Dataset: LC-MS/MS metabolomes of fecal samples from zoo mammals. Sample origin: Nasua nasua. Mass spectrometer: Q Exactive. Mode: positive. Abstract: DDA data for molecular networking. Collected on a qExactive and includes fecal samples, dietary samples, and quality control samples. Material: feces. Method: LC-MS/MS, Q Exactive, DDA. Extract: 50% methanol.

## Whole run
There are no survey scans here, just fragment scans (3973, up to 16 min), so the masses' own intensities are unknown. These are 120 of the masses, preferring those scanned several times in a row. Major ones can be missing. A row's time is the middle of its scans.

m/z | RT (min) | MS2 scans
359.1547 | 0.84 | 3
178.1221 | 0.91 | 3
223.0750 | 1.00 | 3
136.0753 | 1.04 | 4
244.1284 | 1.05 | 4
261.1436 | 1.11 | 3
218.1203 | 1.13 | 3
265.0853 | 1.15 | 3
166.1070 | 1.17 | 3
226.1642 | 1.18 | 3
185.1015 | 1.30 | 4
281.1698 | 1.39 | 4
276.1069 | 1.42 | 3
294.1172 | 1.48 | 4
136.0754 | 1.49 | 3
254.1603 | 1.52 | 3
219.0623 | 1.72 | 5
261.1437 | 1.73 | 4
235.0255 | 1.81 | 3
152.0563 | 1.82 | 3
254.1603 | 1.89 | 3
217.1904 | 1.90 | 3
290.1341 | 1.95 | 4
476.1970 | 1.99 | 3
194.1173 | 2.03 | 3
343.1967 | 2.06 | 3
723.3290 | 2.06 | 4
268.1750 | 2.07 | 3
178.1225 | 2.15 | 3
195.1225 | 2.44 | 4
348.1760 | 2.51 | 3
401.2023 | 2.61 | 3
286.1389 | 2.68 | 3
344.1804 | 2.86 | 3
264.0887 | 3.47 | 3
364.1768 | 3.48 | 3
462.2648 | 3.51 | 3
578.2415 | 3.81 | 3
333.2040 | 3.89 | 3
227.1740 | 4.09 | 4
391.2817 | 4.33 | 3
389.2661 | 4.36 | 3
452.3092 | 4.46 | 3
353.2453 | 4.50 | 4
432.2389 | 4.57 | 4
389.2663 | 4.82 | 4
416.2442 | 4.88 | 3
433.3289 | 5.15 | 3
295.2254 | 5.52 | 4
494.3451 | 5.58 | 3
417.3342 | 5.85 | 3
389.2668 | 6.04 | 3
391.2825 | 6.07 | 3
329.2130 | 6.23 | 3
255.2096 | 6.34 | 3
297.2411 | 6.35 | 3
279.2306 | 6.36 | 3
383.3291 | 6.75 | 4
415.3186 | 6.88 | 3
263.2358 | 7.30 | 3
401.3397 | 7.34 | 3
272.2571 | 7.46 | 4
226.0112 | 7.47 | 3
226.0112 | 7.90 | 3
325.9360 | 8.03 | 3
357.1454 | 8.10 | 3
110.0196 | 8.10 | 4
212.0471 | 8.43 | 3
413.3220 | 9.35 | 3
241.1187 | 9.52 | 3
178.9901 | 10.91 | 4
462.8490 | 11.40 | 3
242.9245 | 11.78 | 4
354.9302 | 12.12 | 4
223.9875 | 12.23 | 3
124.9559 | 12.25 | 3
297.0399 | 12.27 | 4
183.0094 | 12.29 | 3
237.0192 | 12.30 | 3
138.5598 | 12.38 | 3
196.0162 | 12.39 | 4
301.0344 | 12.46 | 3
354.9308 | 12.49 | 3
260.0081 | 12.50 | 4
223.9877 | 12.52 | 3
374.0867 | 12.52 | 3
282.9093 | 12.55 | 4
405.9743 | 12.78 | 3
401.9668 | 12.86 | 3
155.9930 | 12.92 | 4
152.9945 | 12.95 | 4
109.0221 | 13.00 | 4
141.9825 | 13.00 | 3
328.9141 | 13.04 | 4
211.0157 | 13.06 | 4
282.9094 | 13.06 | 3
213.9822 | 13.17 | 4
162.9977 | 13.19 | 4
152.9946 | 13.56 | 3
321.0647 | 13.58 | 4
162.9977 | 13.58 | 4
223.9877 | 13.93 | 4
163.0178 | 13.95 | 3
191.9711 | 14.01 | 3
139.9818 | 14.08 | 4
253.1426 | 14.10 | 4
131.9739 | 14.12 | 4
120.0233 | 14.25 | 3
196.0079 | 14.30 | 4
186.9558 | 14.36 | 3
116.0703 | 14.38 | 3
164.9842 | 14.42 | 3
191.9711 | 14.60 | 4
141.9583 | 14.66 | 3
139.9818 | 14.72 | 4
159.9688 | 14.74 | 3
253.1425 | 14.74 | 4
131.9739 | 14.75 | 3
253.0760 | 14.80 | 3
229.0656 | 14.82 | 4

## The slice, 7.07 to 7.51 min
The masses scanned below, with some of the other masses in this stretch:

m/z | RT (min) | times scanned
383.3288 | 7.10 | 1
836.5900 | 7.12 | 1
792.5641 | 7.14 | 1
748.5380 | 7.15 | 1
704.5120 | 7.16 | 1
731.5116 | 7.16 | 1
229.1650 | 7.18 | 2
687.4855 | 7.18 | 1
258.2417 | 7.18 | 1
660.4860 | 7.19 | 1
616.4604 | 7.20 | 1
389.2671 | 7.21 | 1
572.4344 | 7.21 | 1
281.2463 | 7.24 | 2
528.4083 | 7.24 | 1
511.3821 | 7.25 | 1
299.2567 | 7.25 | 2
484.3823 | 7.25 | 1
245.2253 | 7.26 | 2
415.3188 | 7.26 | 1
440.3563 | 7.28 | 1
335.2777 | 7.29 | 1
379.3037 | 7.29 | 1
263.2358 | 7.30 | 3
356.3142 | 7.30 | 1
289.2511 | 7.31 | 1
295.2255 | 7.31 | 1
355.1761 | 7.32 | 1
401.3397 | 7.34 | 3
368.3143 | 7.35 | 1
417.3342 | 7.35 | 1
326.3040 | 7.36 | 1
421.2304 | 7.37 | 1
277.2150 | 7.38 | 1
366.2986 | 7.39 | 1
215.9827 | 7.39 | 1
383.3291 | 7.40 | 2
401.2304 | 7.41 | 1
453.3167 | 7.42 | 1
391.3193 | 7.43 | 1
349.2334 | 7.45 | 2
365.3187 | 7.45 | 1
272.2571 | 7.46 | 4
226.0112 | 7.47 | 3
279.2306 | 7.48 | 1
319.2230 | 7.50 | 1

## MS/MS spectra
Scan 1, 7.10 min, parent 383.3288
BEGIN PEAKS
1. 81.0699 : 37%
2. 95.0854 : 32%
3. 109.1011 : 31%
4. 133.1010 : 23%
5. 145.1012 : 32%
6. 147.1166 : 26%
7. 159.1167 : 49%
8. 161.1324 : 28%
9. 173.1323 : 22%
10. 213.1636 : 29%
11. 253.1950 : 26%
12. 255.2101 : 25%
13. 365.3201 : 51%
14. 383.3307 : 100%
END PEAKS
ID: Ion formula C27H43O+; adduct and structure open. (p = 1.00). Likely class: Steroids and steroid derivatives.
Annotated peaks: 383.3307: C27H43O+ precursor; 365.3201: C27H41+ loss of H2O; 255.2101: C19H27+; 253.1950: C19H25+; 213.1636: C16H21+; 173.1323: C13H17+; 161.1324: C12H17+; 159.1167: C12H15+; 147.1166: C11H15+; 145.1012: C11H13+; 133.1010: C10H13+; 109.1011: C8H13+; 95.0854: C7H11+; 81.0699: C6H9+

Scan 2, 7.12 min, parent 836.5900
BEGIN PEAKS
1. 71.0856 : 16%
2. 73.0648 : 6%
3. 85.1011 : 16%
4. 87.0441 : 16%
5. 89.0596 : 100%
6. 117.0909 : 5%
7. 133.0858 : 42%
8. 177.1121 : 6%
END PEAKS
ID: Likely formula C40H82O16 ([M+NH4]+, ion C40H86NO16+). (p = 0.91). Likely class: Organooxygen compounds.
Chance of each structure for C40H82O16 [M+NH4]+: CCCCCCCCCCOCCOCCOCCOCCOCCOCCOCCOCCOCCOCCOCCOCCOCCOCCOCCO 48%; not listed 52%
Annotated peaks: 177.1121: C8H17O4+; 133.0858: C6H13O3+; 117.0909: C6H13O2+; 89.0596: C4H9O2+; 87.0441: C4H7O2+; 85.1011: C6H13+; 73.0648: C4H9O+; 71.0856: C5H11+

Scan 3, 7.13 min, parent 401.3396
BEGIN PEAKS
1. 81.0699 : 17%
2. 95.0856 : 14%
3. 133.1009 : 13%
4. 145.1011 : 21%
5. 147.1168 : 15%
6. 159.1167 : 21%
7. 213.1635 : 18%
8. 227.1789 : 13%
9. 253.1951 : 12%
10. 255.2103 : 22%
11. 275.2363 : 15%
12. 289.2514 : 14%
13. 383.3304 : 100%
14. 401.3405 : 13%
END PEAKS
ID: 5beta-Cholestane-3alpha,7alpha,12alpha,26-tetrol, C27H48O4, [M+H-2H2O]+, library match (level 2). SMILES CC(CO)CCCC(C)C1CCC2C3C(O)CC4CC(O)CCC4(C)C3CC(O)C12C.
Annotated peaks: 401.3405: C27H45O2+ precursor; 383.3304: C27H43O+ loss of H2O; 289.2514: C20H33O+; 275.2363: C19H31O+; 255.2103: C19H27+; 227.1789: C17H23+; 213.1635: C16H21+; 159.1167: C12H15+; 147.1168: C11H15+; 145.1011: C11H13+; 133.1009: C10H13+; 95.0856: C7H11+

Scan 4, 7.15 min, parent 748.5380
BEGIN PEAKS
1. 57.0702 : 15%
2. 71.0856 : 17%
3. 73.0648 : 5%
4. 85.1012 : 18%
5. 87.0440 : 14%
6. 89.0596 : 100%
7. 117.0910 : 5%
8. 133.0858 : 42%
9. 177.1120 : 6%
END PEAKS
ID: [M+NH4]+ of C36H74O14; a weak lead is CCCCCCCCCCOCCOCCOCCOCCOCCOCCOCCOCCOCCOCCOCCOCCOCCO or something close to it. (p = 0.61).
Annotated peaks: 177.1120: C8H17O4+; 133.0858: C6H13O3+; 117.0910: C6H13O2+; 89.0596: C4H9O2+; 87.0440: C4H7O2+; 85.1012: C6H13+; 73.0648: C4H9O+; 71.0856: C5H11+; 57.0702: C4H9+

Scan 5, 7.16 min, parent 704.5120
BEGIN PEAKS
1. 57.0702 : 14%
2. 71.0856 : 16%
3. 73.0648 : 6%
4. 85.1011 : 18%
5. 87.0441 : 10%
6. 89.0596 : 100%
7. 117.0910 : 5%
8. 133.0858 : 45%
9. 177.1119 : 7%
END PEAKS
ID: [M+NH4]+ of C34H70O13; a weak lead is CCCCCCCCCCOCCOCCOCCOCCOCCOCCOCCOCCOCCOCCOCCOCCO or something close to it. (p = 0.58).
Annotated peaks: 177.1119: C8H17O4+; 133.0858: C6H13O3+; 117.0910: C6H13O2+; 89.0596: C4H9O2+; 87.0441: C4H7O2+; 85.1011: C6H13+; 73.0648: C4H9O+; 71.0856: C5H11+; 57.0702: C4H9+

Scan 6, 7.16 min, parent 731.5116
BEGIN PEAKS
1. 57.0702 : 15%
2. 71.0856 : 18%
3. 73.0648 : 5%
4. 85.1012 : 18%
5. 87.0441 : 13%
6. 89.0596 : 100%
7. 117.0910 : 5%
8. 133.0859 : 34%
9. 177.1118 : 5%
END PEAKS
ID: Comes out with scan 4, and the two masses fit one molecule, C36H74O14, as [M+NH4]+ there and [M+H]+ here. The ion is then C36H75O14+.
Annotated peaks: 177.1118: C8H17O4+; 133.0859: C6H13O3+; 117.0910: C6H13O2+; 89.0596: C4H9O2+; 87.0441: C4H7O2+; 85.1012: C6H13+; 73.0648: C4H9O+; 71.0856: C5H11+; 57.0702: C4H9+

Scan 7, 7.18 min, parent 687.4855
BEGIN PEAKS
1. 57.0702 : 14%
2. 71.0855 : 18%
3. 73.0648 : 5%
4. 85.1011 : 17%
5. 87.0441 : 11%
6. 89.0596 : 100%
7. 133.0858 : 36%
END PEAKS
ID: Comes out with scan 5, and together they fit one molecule, C34H70O13, as [M+NH4]+ there and [M+H]+ here. The ion is then C34H71O13+.
Annotated peaks: 133.0858: C6H13O3+; 89.0596: C4H9O2+; 87.0441: C4H7O2+; 85.1011: C6H13+; 73.0648: C4H9O+; 71.0855: C5H11+; 57.0702: C4H9+

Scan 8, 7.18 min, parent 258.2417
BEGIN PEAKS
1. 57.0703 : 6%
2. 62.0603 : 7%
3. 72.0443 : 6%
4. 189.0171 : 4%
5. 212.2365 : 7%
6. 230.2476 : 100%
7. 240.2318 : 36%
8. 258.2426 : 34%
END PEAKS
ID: Ion formula C15H32NO2+; adduct and structure open. (p = 1.00).
Annotated peaks: 258.2426: C15H32NO2+ precursor; 240.2318: C15H30NO+ loss of H2O; 230.2476: C14H32NO+ loss of CO; 212.2365: C14H30N+ loss of CH2O2; 72.0443: C3H6NO+; 62.0603: C2H8NO+; 57.0703: C4H9+

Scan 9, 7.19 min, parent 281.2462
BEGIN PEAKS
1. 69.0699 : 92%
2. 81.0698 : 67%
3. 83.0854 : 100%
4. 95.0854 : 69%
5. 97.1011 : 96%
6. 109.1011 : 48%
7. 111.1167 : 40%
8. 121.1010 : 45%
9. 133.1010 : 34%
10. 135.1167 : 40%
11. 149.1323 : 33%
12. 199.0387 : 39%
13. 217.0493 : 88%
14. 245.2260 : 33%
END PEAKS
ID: Ion formula C18H33O2+; adduct and structure open. (p = 1.00).
Annotated peaks: 245.2260: C18H29+ loss of 2 H2O; 149.1323: C11H17+; 135.1167: C10H15+; 133.1010: C10H13+; 121.1010: C9H13+; 111.1167: C8H15+; 109.1011: C8H13+; 97.1011: C7H13+; 95.0854: C7H11+; 83.0854: C6H11+; 81.0698: C6H9+; 69.0699: C5H9+

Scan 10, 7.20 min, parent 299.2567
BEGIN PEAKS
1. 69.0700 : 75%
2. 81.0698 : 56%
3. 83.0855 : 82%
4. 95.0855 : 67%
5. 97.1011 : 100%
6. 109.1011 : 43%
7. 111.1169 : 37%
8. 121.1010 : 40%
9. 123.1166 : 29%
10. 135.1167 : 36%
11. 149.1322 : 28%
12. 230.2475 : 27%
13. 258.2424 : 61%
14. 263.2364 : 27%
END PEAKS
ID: Ion formula C18H35O3+; adduct and structure open. (p = 1.00).
Annotated peaks: 263.2364: C18H31O+ loss of 2 H2O; 149.1322: C11H17+; 135.1167: C10H15+; 123.1166: C9H15+; 121.1010: C9H13+; 111.1169: C8H15+; 109.1011: C8H13+; 97.1011: C7H13+; 95.0855: C7H11+; 83.0855: C6H11+; 81.0698: C6H9+; 69.0700: C5H9+

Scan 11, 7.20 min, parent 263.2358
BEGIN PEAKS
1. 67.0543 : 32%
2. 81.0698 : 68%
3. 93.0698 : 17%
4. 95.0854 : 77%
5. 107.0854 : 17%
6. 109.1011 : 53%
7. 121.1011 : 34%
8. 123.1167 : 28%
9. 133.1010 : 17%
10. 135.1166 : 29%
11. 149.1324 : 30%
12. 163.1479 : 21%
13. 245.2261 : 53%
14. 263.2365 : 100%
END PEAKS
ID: Ion formula C18H31O+; adduct and structure open. (p = 1.00).
Annotated peaks: 263.2365: C18H31O+ precursor; 245.2261: C18H29+ loss of H2O; 163.1479: C12H19+; 149.1324: C11H17+; 135.1166: C10H15+; 133.1010: C10H13+; 123.1167: C9H15+; 121.1011: C9H13+; 109.1011: C8H13+; 107.0854: C8H11+; 95.0854: C7H11+; 93.0698: C7H9+; 81.0698: C6H9+; 67.0543: C5H7+

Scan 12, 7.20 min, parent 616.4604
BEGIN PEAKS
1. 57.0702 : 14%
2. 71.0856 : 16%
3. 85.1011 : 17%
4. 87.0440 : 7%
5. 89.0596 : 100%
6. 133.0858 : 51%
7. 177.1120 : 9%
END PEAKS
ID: Likely formula C30H62O11 ([M+NH4]+, ion C30H66NO11+). (p = 0.99). Likely class: Organooxygen compounds.
Chance of each structure for C30H62O11 [M+NH4]+: CCCCCCCCCCOCCOCCOCCOCCOCCOCCOCCOCCOCCOCCO 46%; not listed 54%
Annotated peaks: 177.1120: C8H17O4+; 133.0858: C6H13O3+; 89.0596: C4H9O2+; 87.0440: C4H7O2+; 85.1011: C6H13+; 71.0856: C5H11+; 57.0702: C4H9+

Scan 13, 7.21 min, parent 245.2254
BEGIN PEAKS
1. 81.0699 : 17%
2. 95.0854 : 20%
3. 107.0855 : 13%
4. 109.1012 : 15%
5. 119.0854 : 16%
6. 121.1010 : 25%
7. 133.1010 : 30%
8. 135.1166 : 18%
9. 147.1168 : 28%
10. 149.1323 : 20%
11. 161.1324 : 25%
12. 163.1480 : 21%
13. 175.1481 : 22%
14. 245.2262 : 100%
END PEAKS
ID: Ion formula C18H29+; adduct and structure open. (p = 1.00).
Annotated peaks: 245.2262: C18H29+ precursor; 175.1481: C13H19+ loss of C5H10; 163.1480: C12H19+ loss of C6H10; 161.1324: C12H17+ loss of C6H12; 149.1323: C11H17+ loss of C7H12; 147.1168: C11H15+ loss of C7H14; 135.1166: C10H15+; 133.1010: C10H13+; 121.1010: C9H13+; 119.0854: C9H11+; 109.1012: C8H13+; 107.0855: C8H11+; 95.0854: C7H11+; 81.0699: C6H9+

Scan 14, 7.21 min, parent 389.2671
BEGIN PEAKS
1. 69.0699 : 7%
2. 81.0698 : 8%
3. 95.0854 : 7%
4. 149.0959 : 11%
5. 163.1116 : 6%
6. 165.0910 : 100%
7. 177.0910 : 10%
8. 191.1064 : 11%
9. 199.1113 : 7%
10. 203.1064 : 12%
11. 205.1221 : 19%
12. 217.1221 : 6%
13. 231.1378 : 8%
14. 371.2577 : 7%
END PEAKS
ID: Ion formula C24H37O4+; adduct and structure open. (p = 1.00).
Annotated peaks: 371.2577: C24H35O3+ loss of H2O; 231.1378: C15H19O2+; 217.1221: C14H17O2+; 205.1221: C13H17O2+; 203.1064: C13H15O2+; 199.1113: C14H15O+; 191.1064: C12H15O2+; 177.0910: C11H13O2+; 165.0910: C10H13O2+; 163.1116: C11H15O+; 149.0959: C10H13O+; 95.0854: C7H11+; 81.0698: C6H9+; 69.0699: C5H9+

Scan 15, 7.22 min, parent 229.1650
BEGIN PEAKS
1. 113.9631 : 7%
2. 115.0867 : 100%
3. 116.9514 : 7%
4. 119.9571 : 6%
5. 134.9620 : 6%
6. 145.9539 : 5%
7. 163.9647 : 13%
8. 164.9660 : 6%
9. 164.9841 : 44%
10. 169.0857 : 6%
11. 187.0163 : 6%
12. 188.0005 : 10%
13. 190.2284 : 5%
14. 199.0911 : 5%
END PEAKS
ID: Ion formula C10H21N4O2+; adduct and structure open. (p = 0.99).
Annotated peaks: 115.0867: C5H11N2O+

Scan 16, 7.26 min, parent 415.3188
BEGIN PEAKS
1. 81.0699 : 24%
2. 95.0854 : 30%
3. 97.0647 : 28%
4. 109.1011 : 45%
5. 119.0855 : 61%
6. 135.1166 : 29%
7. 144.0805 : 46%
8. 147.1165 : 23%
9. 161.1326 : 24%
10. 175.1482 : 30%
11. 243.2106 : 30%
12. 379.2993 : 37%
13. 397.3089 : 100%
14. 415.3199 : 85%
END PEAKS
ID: Ion formula C27H43O3+; adduct and structure open. (p = 0.99). Likely class: Steroids and steroid derivatives.
Chance of each structure for C27H42O3 [M+H]+: Delta4-dafachronate, CC(CCCC(C)C1CCC2C3CCC4=CC(=O)CCC4(C)C3CCC12C)C(=O)O 7%; CC(CCC(O)C(C)(C)O)C1CCC2C3C=CC4=CC(=O)CCC4(C)C3CCC12C 4%; not listed 89%
Annotated peaks: 415.3199: C27H43O3+ precursor; 397.3089: C27H41O2+ loss of H2O; 379.2993: C27H39O+ loss of 2 H2O; 243.2106: C18H27+; 175.1482: C13H19+; 161.1326: C12H17+; 147.1165: C11H15+; 135.1166: C10H15+; 119.0855: C9H11+; 109.1011: C8H13+; 97.0647: C6H9O+; 95.0854: C7H11+; 81.0699: C6H9+

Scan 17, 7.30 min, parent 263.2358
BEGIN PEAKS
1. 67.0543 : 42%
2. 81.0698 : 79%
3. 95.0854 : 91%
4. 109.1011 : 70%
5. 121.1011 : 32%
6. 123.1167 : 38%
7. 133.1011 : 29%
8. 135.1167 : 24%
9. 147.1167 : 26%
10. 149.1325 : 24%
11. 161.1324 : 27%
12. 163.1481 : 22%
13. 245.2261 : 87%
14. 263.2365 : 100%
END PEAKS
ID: Ion formula C18H31O+; adduct and structure open. (p = 1.00).
Annotated peaks: 263.2365: C18H31O+ precursor; 245.2261: C18H29+ loss of H2O; 163.1481: C12H19+; 161.1324: C12H17+; 149.1325: C11H17+; 147.1167: C11H15+; 135.1167: C10H15+; 133.1011: C10H13+; 123.1167: C9H15+; 121.1011: C9H13+; 109.1011: C8H13+; 95.0854: C7H11+; 81.0698: C6H9+; 67.0543: C5H7+

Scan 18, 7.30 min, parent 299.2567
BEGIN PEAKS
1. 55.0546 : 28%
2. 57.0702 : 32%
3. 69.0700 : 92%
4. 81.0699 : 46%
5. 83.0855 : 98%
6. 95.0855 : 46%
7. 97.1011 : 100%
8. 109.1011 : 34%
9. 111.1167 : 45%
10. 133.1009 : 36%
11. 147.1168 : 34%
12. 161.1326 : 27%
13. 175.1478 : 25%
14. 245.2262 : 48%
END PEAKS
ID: Ion formula C18H35O3+; adduct and structure open. (p = 1.00).
Annotated peaks: 245.2262: C18H29+ loss of 3 H2O; 161.1326: C12H17+; 147.1168: C11H15+; 133.1009: C10H13+; 111.1167: C8H15+; 109.1011: C8H13+; 97.1011: C7H13+; 95.0855: C7H11+; 83.0855: C6H11+; 81.0699: C6H9+; 69.0700: C5H9+; 57.0702: C4H9+; 55.0546: C4H7+

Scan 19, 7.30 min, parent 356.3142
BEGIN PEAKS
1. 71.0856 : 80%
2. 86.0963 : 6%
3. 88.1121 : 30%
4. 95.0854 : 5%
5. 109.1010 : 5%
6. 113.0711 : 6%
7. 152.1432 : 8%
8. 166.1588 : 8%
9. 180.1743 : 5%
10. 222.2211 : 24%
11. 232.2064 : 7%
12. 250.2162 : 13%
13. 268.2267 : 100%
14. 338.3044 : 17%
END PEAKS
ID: Likely formula C21H41NO3 ([M+H]+, ion C21H42NO3+). (p = 1.00).
Chance of each structure for C21H41NO3 [M+H]+: 16-oxo-16-(pentylamino)hexadecanoic acid, CCCCCNC(=O)CCCCCCCCCCCCCCC(=O)O 45%; CCC(C)CNC(=O)CCCCCCCCCCCCCCC(=O)O (in silico) 10%; not listed 45%
Annotated peaks: 338.3044: C21H40NO2+ loss of H2O; 268.2267: C16H30NO2+ loss of C5H12O; 222.2211: C15H28N+; 180.1743: C12H22N+; 166.1588: C11H20N+; 152.1432: C10H18N+; 109.1010: C8H13+; 95.0854: C7H11+; 88.1121: C5H14N+; 86.0963: C5H12N+; 71.0856: C5H11+

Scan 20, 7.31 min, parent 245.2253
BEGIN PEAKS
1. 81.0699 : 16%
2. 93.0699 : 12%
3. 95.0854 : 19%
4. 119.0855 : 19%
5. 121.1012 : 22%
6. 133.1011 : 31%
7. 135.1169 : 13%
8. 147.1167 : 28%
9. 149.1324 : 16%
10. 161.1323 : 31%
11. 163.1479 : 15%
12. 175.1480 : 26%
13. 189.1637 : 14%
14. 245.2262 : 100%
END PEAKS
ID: Ion formula C18H29+; adduct and structure open. (p = 1.00).
Annotated peaks: 245.2262: C18H29+ precursor; 189.1637: C14H21+ loss of C4H8; 175.1480: C13H19+ loss of C5H10; 163.1479: C12H19+ loss of C6H10; 161.1323: C12H17+ loss of C6H12; 149.1324: C11H17+ loss of C7H12; 147.1167: C11H15+ loss of C7H14; 135.1169: C10H15+; 133.1011: C10H13+; 121.1012: C9H13+; 119.0855: C9H11+; 95.0854: C7H11+; 93.0699: C7H9+; 81.0699: C6H9+

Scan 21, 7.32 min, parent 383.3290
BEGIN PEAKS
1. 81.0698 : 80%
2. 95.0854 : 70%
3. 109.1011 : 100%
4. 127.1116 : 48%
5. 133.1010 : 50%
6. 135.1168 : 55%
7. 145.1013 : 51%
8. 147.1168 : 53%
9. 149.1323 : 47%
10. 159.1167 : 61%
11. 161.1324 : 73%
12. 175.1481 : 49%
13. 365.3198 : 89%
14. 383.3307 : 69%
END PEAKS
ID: Ion formula C27H43O+; adduct and structure open. (p = 1.00).
Annotated peaks: 383.3307: C27H43O+ precursor; 365.3198: C27H41+ loss of H2O; 175.1481: C13H19+; 161.1324: C12H17+; 159.1167: C12H15+; 149.1323: C11H17+; 147.1168: C11H15+; 145.1013: C11H13+; 135.1168: C10H15+; 133.1010: C10H13+; 127.1116: C8H15O+; 109.1011: C8H13+; 95.0854: C7H11+; 81.0698: C6H9+

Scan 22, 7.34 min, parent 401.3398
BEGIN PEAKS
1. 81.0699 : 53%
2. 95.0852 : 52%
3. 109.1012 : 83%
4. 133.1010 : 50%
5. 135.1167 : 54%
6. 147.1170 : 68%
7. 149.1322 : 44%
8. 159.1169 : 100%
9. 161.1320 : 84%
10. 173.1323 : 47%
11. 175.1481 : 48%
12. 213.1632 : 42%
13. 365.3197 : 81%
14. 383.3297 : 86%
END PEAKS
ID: Ion formula C27H45O2+; adduct and structure open. (p = 1.00).
Annotated peaks: 383.3297: C27H43O+ loss of H2O; 365.3197: C27H41+ loss of 2 H2O; 213.1632: C16H21+; 175.1481: C13H19+; 173.1323: C13H17+; 161.1320: C12H17+; 159.1169: C12H15+; 149.1322: C11H17+; 147.1170: C11H15+; 135.1167: C10H15+; 133.1010: C10H13+; 109.1012: C8H13+; 95.0852: C7H11+; 81.0699: C6H9+

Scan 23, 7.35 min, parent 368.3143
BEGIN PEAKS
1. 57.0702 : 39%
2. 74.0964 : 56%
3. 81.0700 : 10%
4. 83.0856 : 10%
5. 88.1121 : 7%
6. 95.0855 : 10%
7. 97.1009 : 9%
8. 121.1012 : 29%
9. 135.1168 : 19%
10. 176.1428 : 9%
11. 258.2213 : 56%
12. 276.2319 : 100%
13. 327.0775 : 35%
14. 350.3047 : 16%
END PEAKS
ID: Ion formula probably C22H42NO3+.

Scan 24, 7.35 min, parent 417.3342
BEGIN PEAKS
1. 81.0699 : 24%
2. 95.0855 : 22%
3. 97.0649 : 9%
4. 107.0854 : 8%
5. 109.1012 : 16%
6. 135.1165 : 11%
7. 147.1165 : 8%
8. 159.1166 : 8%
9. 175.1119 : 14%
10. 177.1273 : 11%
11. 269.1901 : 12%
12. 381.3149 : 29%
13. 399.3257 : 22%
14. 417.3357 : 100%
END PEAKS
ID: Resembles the [M+H]+ spectrum of 7-Oxocholesterol (CC(C)CCCC(C)C1CCC2C3C(=O)C=C4CC(O)CCC4(C)C3CCC12C, m/z 401.3414); the precursor differs by +O. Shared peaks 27, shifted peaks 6. That gives C27H44O3 ([M+H]+). The formula is firmer than the structure.
Annotated peaks: 417.3357: C27H45O3+ precursor; 399.3257: C27H43O2+ loss of H2O; 381.3149: C27H41O+ loss of 2 H2O; 177.1273: C12H17O+; 175.1119: C12H15O+; 159.1166: C12H15+; 147.1165: C11H15+; 135.1165: C10H15+; 109.1012: C8H13+; 107.0854: C8H11+; 97.0649: C6H9O+; 95.0855: C7H11+; 81.0699: C6H9+

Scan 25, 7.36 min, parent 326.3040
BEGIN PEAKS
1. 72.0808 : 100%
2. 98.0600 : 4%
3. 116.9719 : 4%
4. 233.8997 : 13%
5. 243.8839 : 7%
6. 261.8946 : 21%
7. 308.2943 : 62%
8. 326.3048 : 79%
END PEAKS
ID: Ion formula C20H40NO2+; adduct and structure open. (p = 0.99).
Annotated peaks: 326.3048: C20H40NO2+ precursor; 308.2943: C20H38NO+ loss of H2O; 98.0600: C5H8NO+; 72.0808: C4H10N+

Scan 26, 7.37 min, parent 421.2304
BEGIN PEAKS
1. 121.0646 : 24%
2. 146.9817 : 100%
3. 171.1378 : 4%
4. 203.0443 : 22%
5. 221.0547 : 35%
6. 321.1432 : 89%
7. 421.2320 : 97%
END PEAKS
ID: Likely formula C18H39O7P ([M+Na]+, ion C18H39NaO7P+). (p = 0.99).
Chance of each structure for C18H39O7P [M+Na]+: Tri(butoxyethyl)phosphate, CCCCOCCOP(=O)(OCCOCCCC)OCCOCCCC 17%; not listed 83%
Annotated peaks: 421.2320: C18H39NaO7P+ precursor; 321.1432: C12H27NaO6P+; 221.0547: C6H15NaO5P+; 203.0443: C6H13NaO4P+; 171.1378: C10H19O2+; 146.9817: C2H5NaO4P+; 121.0646: C8H9O+

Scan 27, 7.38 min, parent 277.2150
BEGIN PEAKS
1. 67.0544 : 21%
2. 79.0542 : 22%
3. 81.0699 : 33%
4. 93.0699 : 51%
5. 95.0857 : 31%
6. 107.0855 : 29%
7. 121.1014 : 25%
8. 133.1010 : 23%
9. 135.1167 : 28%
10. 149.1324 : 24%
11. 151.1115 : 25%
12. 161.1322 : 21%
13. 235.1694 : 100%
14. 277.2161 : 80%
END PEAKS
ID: Ion formula C18H29O2+; adduct and structure open. (p = 1.00).
Annotated peaks: 277.2161: C18H29O2+ precursor; 235.1694: C15H23O2+ loss of C3H6; 161.1322: C12H17+; 151.1115: C10H15O+; 149.1324: C11H17+; 135.1167: C10H15+; 133.1010: C10H13+; 121.1014: C9H13+; 107.0855: C8H11+; 95.0857: C7H11+; 93.0699: C7H9+; 81.0699: C6H9+; 79.0542: C6H7+; 67.0544: C5H7+

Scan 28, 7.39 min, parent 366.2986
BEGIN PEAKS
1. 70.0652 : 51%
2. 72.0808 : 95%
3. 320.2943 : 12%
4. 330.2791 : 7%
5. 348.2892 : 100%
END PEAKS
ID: A weak lead: FA 18:2;O2 amide of pyrrolidine, C22H39NO3, [M+H]+. (p = 0.58).
Annotated peaks: 348.2892: C22H38NO2+ loss of H2O; 330.2791: C22H36NO+ loss of 2 H2O; 320.2943: C21H38NO+ loss of CH2O2; 72.0808: C4H10N+; 70.0652: C4H8N+

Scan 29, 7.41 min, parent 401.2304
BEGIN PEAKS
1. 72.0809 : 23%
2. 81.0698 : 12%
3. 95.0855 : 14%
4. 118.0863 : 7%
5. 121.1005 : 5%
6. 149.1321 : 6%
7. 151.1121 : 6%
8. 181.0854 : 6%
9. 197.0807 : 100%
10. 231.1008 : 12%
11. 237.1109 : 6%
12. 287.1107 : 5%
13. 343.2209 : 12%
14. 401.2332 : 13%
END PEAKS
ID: Ion formula C24H33O5+; adduct and structure open. (p = 0.99).
Annotated peaks: 401.2332: C24H33O5+ precursor; 237.1109: C13H17O4+; 231.1008: C14H15O3+; 197.0807: C10H13O4+; 181.0854: C10H13O3+; 151.1121: C10H15O+; 149.1321: C11H17+; 121.1005: C9H13+; 95.0855: C7H11+; 81.0698: C6H9+

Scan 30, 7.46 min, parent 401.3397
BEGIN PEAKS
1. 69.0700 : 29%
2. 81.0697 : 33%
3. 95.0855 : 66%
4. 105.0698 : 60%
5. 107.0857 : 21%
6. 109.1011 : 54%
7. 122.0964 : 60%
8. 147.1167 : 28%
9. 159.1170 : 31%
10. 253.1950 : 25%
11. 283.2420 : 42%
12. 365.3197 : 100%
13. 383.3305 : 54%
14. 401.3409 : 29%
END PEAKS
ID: Ion formula C27H45O2+; adduct and structure open. (p = 1.00). Likely class: Steroids and steroid derivatives.
Chance of each structure for C27H44O2 [M+H]+: cholesta-5,7-dien-3beta,25-diol, CC(CCCC(C)(C)O)C1CCC2C3=CC=C4CC(O)CCC4(C)C3CCC21C 7%; 25-epoxycholesterol, CC(CCC1OC1(C)C)C1CCC2C3CC=C4CC(O)CCC4(C)C3CCC12C 7%; cholesta-5,7-dien-3beta,24S-diol, CC(C)C(O)CCC(C)C1CCC2C3=CC=C4CC(O)CCC4(C)C3CCC21C 5%; CC12CCC(O)CC1=CCC1C2CCC2(C)C(CCCC3(O)CCCC3)CCC12 4%; not listed 77%
Annotated peaks: 401.3409: C27H45O2+ precursor; 383.3305: C27H43O+ loss of H2O; 365.3197: C27H41+ loss of 2 H2O; 283.2420: C21H31+; 159.1170: C12H15+; 147.1167: C11H15+; 109.1011: C8H13+; 107.0857: C8H11+; 105.0698: C8H9+; 95.0855: C7H11+; 81.0697: C6H9+; 69.0700: C5H9+

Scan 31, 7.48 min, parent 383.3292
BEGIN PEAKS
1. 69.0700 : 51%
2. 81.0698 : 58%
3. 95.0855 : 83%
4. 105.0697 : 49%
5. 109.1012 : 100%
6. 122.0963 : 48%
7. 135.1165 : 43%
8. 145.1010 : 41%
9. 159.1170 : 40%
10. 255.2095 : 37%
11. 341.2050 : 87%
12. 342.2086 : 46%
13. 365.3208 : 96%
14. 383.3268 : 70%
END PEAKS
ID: Ion formula C27H43O+; adduct and structure open. (p = 1.00).
Annotated peaks: 383.3268: C27H43O+ precursor; 365.3208: C27H41+ loss of H2O; 255.2095: C19H27+; 159.1170: C12H15+; 145.1010: C11H13+; 135.1165: C10H15+; 109.1012: C8H13+; 105.0697: C8H9+; 95.0855: C7H11+; 81.0698: C6H9+; 69.0700: C5H9+

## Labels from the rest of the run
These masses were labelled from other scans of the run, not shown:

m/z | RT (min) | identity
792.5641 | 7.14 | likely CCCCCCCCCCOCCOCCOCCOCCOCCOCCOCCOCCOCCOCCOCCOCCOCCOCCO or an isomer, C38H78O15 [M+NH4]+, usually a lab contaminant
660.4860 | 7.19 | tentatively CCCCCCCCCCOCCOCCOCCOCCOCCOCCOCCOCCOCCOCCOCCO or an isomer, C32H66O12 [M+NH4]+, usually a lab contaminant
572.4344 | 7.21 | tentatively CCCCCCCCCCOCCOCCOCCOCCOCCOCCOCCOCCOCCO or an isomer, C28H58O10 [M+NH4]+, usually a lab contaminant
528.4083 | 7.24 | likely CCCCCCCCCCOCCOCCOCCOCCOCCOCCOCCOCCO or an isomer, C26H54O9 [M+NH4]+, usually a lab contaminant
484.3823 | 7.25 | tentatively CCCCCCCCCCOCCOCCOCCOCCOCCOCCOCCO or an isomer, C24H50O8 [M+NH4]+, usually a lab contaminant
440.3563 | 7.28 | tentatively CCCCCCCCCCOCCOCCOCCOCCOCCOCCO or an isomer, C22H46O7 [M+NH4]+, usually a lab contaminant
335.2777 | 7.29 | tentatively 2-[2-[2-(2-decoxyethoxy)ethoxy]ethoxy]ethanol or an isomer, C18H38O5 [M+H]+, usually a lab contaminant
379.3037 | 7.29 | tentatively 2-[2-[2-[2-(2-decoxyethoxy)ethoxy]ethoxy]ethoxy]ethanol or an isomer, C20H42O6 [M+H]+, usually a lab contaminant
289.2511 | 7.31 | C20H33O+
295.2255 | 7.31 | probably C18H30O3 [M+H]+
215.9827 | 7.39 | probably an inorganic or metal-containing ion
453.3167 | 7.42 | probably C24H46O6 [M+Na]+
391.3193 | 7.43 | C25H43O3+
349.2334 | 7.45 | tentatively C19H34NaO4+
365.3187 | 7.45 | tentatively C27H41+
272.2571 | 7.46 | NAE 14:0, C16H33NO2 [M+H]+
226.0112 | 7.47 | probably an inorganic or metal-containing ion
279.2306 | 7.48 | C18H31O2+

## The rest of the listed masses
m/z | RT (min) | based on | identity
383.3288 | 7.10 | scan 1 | C27H43O+
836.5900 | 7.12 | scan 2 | probably C40H82O16 [M+NH4]+, in a PEG-type series, so probably a contaminant
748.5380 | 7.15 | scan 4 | tentatively CCCCCCCCCCOCCOCCOCCOCCOCCOCCOCCOCCOCCOCCOCCOCCOCCO or an isomer, C36H74O14 [M+NH4]+, usually a lab contaminant
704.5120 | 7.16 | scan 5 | tentatively CCCCCCCCCCOCCOCCOCCOCCOCCOCCOCCOCCOCCOCCOCCOCCO or an isomer, C34H70O13 [M+NH4]+, usually a lab contaminant
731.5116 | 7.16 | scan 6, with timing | probably [M+H]+ of the molecule that gives 748.5380 (C36H74O14), usually a lab contaminant
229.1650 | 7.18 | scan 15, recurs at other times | C10H21N4O2+ (perhaps background, or a peak's tail)
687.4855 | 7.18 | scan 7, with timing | probably [M+H]+ of the molecule that gives 704.5120 (C34H70O13), usually a lab contaminant
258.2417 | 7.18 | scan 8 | C15H32NO2+
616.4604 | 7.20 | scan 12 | probably C30H62O11 [M+NH4]+, in a PEG-type series, so probably a contaminant
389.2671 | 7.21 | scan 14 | C24H37O4+
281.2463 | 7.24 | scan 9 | C18H33O2+
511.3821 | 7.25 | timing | probably [M+H]+ of the molecule that gives 528.4083 (likely CCCCCCCCCCOCCOCCOCCOCCOCCOCCOCCOCCO or an isomer), usually a lab contaminant
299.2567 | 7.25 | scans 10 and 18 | C18H35O3+
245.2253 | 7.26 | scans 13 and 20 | C18H29+
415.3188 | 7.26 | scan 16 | C27H43O3+
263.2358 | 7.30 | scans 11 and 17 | C18H31O+
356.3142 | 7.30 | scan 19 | probably C21H41NO3 [M+H]+
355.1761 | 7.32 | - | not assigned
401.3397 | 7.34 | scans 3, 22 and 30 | putatively 5beta-Cholestane-3alpha,7alpha,12alpha,26-tetrol, C27H48O4 [M+H-2H2O]+
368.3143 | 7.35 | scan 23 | tentatively C22H42NO3+
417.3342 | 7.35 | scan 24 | probably C27H44O3 [M+H]+
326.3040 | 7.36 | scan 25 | C20H40NO2+
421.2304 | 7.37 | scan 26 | probably C18H39O7P [M+Na]+
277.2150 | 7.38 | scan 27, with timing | probably [M+H-H2O]+ of the molecule that gives 295.2255 (C18H30O3)
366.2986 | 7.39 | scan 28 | tentatively FA 18:2;O2 amide of pyrrolidine, C22H39NO3 [M+H]+
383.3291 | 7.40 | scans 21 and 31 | C27H43O+
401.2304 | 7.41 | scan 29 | C24H33O5+
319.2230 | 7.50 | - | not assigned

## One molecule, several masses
- At 7.15 min, 2 masses probably come from one molecule, tentatively CCCCCCCCCCOCCOCCOCCOCCOCCOCCOCCOCCOCCOCCOCCOCCOCCO or an isomer (C36H74O14), usually a lab contaminant: 748.5380 [M+NH4]+ and 731.5116 [M+H]+.
- At 7.16 min, 2 masses probably come from one molecule, tentatively CCCCCCCCCCOCCOCCOCCOCCOCCOCCOCCOCCOCCOCCOCCOCCO or an isomer (C34H70O13), usually a lab contaminant: 704.5120 [M+NH4]+ and 687.4855 [M+H]+.
- At 7.24 min, 2 masses probably come from one molecule, likely CCCCCCCCCCOCCOCCOCCOCCOCCOCCOCCOCCO or an isomer (C26H54O9), usually a lab contaminant: 528.4083 [M+NH4]+ and 511.3821 [M+H]+.
- At 7.31 min, 2 masses probably come from one molecule, C18H30O3: 295.2255 [M+H]+ and 277.2150 [M+H-H2O]+.